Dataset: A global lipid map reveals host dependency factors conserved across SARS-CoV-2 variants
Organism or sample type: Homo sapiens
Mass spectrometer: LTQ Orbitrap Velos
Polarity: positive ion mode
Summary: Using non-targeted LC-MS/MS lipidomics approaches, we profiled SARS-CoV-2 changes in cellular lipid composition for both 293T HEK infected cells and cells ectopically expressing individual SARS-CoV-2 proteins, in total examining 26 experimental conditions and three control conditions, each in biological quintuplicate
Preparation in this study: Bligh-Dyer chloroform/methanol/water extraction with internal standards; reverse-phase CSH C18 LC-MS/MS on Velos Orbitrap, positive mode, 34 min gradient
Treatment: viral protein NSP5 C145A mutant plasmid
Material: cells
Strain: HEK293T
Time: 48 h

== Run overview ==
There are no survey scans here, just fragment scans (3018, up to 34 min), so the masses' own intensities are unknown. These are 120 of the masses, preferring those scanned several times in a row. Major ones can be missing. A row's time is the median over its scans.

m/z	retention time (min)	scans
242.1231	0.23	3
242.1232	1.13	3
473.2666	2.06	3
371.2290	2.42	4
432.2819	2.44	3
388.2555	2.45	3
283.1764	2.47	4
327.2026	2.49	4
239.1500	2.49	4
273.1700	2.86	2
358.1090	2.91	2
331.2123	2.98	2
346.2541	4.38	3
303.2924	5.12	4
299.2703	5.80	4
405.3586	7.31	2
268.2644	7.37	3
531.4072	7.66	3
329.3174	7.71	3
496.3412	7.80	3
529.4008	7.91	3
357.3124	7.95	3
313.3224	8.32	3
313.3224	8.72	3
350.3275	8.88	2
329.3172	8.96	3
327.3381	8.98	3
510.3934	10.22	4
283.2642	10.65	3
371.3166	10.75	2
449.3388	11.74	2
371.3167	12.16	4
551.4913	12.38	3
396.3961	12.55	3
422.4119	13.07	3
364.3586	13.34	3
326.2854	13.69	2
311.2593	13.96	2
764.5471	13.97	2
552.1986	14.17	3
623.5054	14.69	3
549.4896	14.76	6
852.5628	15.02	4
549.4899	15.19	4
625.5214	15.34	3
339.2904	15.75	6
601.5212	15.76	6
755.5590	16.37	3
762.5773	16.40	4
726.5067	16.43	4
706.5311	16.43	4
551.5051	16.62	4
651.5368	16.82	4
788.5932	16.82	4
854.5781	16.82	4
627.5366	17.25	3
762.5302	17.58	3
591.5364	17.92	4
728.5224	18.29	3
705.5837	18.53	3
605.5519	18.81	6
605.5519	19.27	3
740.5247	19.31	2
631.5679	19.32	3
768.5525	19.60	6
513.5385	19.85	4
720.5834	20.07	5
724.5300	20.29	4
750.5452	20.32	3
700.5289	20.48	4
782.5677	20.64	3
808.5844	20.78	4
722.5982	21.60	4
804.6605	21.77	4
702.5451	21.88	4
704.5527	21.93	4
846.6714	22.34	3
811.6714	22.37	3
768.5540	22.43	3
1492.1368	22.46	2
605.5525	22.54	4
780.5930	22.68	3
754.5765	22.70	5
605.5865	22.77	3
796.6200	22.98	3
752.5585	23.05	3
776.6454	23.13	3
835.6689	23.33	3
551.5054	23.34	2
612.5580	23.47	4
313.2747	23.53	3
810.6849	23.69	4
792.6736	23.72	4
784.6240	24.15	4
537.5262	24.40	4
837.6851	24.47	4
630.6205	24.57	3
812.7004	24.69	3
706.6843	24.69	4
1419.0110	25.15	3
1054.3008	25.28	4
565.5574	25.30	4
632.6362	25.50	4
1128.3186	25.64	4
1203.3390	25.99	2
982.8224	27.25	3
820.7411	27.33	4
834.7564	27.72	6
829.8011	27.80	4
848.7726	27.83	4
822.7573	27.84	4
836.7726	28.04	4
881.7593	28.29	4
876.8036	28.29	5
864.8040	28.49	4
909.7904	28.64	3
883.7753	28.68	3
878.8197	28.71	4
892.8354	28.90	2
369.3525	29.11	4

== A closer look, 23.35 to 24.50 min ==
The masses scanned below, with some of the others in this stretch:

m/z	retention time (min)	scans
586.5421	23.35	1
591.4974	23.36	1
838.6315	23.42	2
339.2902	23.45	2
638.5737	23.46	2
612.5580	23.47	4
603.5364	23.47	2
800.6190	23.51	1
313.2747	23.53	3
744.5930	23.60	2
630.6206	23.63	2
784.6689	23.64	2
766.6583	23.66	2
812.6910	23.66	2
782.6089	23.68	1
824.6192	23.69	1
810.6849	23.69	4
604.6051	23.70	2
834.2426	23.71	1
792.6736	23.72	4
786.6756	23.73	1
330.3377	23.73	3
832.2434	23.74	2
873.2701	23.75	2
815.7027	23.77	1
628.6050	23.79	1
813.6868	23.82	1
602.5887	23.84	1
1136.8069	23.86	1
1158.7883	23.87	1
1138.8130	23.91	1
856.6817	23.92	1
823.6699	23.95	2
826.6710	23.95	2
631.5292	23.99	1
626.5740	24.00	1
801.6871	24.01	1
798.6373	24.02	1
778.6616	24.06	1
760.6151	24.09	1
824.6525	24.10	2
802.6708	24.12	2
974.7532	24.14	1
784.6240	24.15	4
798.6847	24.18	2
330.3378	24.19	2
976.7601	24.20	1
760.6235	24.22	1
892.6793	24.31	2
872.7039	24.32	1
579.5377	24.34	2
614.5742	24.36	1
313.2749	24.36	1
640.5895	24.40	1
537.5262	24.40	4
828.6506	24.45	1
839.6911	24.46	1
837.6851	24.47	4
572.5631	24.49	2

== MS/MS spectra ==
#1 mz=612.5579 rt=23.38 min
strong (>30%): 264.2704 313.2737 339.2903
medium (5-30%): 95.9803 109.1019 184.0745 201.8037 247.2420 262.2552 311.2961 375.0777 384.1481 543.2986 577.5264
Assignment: Ion formula C37H74NO5+; adduct and structure open.

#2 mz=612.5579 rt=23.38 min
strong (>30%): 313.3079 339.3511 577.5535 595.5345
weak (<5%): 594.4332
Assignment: Ion formula probably C37H74NO5+. A better scan would help confirm this.

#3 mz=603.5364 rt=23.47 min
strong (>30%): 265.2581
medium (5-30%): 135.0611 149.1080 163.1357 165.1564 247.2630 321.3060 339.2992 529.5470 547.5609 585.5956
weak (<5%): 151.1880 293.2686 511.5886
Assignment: Ion formula probably C39H71O4+. Much of the strong signal is not assigned to this ion.

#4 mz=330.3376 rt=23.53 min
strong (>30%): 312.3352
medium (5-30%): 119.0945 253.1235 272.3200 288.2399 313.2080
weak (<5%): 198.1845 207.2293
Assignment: Ion formula probably C20H44NO2+. Much of the strong signal is not assigned to this ion.

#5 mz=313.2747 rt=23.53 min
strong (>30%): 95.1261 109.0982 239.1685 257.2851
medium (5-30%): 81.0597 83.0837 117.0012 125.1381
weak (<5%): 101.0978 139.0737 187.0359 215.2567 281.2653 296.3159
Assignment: Ion formula probably C19H37O3+. A better scan would help confirm this. Much of the strong signal is not assigned to this ion.

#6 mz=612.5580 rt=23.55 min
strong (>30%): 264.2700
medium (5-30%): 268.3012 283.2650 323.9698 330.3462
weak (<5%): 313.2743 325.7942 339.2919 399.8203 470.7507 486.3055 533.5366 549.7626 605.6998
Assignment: Ion formula C37H74NO5+; adduct and structure open. A better scan would help confirm this.
Peak formulas, by exact mass:
264.2700: C18H34N+
268.3012: C18H38N+
283.2650: C18H35O2+
313.2743: C19H37O3+

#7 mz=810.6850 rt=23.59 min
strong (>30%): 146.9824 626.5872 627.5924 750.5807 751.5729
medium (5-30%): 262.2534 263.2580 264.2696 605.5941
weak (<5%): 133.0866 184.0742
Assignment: Ion formula probably C48H92NO8+.

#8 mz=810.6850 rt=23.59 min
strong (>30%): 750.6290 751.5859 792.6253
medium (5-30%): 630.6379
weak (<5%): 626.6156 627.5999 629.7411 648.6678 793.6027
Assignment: Ion formula probably C48H92NO8+. A better scan would help confirm this. Much of the strong signal is not assigned to this ion.

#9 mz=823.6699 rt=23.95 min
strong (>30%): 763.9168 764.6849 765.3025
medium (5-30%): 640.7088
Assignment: Ion formula C46H93N2NaO6P+; adduct and structure open. A better scan would help confirm this. Much of the strong signal is not assigned to this ion.

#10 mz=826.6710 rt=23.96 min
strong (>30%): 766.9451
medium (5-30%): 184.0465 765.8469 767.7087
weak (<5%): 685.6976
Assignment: Ion formula probably C48H93NO7P+. A better scan would help confirm this. Much of the strong signal is not assigned to this ion.

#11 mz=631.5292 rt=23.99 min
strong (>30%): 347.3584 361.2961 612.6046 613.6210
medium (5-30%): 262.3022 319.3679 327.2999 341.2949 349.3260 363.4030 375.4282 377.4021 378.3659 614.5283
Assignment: Ion formula probably C38H72NaO5+. This ion alone may not settle the call.

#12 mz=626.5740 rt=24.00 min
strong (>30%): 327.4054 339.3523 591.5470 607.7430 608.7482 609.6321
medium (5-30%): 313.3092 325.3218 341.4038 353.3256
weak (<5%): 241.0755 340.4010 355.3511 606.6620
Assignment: Ion formula probably C38H76NO5+. A better scan would help confirm this. Much of the strong signal is not assigned to this ion.

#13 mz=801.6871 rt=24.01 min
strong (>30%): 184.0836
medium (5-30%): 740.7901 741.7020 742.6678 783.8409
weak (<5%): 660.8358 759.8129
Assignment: Ion formula probably C46H94N2O6P+.

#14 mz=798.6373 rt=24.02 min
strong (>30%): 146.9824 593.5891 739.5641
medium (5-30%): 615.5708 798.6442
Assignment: Probably PC O-36:0, C44H90NO7P, as [M+Na]+.
Peak formulas, by exact mass:
146.9824: C2H5NaO4P+
593.5891: C39H77O3+
615.5708: C39H76NaO3+
739.5641: C41H81NaO7P+ (C3H9N lost)
798.6442: precursor

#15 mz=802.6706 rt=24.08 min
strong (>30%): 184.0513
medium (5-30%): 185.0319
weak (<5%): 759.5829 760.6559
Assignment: Ion formula probably C46H93NO7P+. A better scan would help confirm this.

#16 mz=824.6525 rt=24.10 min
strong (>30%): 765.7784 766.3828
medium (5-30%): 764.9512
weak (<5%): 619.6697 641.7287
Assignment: Ion formula C46H92NNaO7P+; adduct and structure open. This ion alone may not settle the call. Much of the strong signal is not assigned to this ion.

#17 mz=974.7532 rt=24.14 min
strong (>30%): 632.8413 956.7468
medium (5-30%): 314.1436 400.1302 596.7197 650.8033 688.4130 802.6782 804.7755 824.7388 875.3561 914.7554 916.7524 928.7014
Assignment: Ion formula probably C54H104NO13+.

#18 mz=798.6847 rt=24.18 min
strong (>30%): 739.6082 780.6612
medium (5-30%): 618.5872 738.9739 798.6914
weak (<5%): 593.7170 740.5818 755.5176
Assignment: Ion formula probably C47H92NO8+.

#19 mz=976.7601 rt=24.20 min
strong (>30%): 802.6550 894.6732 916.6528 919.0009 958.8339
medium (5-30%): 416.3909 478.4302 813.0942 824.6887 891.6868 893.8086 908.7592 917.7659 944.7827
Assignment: Ion formula probably C54H104NO13+. The selected precursor is its M+2 isotope peak.

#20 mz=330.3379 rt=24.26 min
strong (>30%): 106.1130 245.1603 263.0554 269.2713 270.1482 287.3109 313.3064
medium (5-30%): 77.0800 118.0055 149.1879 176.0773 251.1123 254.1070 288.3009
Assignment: Ion formula C20H44NO2+; adduct and structure open. Much of the strong signal is not assigned to this ion.

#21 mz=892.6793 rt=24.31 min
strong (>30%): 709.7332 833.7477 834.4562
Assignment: Ion formula C50H96NNaO8P+; adduct and structure open. A better scan would help confirm this. Much of the strong signal is not assigned to this ion.

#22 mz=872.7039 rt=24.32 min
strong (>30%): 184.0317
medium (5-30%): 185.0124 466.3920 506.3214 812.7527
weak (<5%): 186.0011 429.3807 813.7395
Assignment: Tentatively the lipid PC 42:2 (C50H96NO8P, [M+H]+). The selected precursor is its M+2 isotope peak.

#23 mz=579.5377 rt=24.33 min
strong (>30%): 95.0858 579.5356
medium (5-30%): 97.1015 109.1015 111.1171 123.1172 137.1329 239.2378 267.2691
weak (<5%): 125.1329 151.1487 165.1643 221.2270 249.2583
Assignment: Ion formula probably C37H71O4+.
Peak formulas, by exact mass:
95.0858: C7H11+
97.1015: C7H13+
109.1015: C8H13+
111.1171: C8H15+
123.1172: C9H15+
125.1329: C9H17+
137.1329: C10H17+
151.1487: C11H19+
165.1643: C12H21+
221.2270: C16H29+
239.2378: C16H31O+
249.2583: C18H33+
267.2691: C18H35O+
579.5356: precursor

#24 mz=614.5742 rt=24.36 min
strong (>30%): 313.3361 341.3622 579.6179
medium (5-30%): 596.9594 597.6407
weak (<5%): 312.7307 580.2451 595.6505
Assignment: Ion formula probably C37H76NO5+. A better scan would help confirm this.

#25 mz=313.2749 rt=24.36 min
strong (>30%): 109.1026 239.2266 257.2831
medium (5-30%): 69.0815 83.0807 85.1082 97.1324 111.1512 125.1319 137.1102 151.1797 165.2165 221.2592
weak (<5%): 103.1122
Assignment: Ion formula probably C19H37O3+. A better scan would help confirm this. Much of the strong signal is not assigned to this ion.

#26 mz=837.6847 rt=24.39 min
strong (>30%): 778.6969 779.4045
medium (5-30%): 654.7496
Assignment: Ion formula C47H95N2NaO6P+; adduct and structure open. A better scan would help confirm this.

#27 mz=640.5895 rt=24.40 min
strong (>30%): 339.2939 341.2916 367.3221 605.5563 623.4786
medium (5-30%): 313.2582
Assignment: Ion formula C39H78NO5+; adduct and structure open.

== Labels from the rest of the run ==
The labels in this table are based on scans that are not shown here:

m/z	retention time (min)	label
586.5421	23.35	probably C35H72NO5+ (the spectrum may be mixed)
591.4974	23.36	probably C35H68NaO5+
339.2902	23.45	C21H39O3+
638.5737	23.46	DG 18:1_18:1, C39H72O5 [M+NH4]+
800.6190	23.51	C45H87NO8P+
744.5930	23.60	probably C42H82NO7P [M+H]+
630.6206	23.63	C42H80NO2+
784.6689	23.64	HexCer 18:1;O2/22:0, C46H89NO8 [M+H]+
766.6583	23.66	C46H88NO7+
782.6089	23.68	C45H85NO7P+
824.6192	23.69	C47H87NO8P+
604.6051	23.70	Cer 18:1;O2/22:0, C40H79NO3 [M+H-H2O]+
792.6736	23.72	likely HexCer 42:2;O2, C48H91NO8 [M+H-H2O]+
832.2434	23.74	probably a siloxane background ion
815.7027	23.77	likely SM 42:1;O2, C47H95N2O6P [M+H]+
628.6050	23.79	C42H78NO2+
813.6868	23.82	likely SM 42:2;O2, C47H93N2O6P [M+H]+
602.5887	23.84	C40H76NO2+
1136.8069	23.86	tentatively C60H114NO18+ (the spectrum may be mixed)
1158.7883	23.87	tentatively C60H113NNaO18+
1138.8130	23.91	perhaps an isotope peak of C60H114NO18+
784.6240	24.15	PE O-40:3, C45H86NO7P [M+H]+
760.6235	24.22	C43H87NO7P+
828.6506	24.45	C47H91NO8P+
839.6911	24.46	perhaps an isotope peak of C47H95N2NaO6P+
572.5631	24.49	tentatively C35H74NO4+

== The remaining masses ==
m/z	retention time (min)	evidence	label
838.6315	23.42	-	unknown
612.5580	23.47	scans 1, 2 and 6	probably C37H74NO5+
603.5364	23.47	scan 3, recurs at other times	tentatively C39H71O4+ (the spectrum may be mixed) (perhaps background, or a peak's tail)
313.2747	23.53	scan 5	tentatively C19H37O3+ (the spectrum may be mixed)
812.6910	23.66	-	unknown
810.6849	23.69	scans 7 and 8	tentatively C48H92NO8+
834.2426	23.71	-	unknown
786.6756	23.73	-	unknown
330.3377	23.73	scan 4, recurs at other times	tentatively C20H44NO2+ (the spectrum may be mixed) (perhaps background, or a peak's tail)
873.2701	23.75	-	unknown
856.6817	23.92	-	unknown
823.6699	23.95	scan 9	probably C46H93N2NaO6P+ (the spectrum may be mixed)
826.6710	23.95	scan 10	tentatively C48H93NO7P+ (the spectrum may be mixed)
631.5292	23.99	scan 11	tentatively C38H72NaO5+
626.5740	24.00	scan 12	tentatively C38H76NO5+ (the spectrum may be mixed)
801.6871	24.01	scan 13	tentatively C46H94N2O6P+
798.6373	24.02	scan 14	likely PC O-36:0, C44H90NO7P [M+Na]+
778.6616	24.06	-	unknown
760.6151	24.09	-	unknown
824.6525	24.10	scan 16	probably C46H92NNaO7P+ (the spectrum may be mixed)
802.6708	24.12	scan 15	tentatively C46H93NO7P+
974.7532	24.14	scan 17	tentatively C54H104NO13+
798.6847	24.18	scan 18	tentatively C47H92NO8+
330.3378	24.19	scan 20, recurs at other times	probably C20H44NO2+ (the spectrum may be mixed) (perhaps background, or a peak's tail)
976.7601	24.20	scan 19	perhaps an isotope peak of C54H104NO13+
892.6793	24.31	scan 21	probably C50H96NNaO8P+ (the spectrum may be mixed)
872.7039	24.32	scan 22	perhaps an isotope peak of C50H97NO8P+
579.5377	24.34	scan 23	tentatively C37H71O4+
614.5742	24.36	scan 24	tentatively C37H76NO5+
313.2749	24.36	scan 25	tentatively C19H37O3+ (the spectrum may be mixed)
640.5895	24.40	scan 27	probably C39H78NO5+
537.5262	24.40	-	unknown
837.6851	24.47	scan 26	probably C47H95N2NaO6P+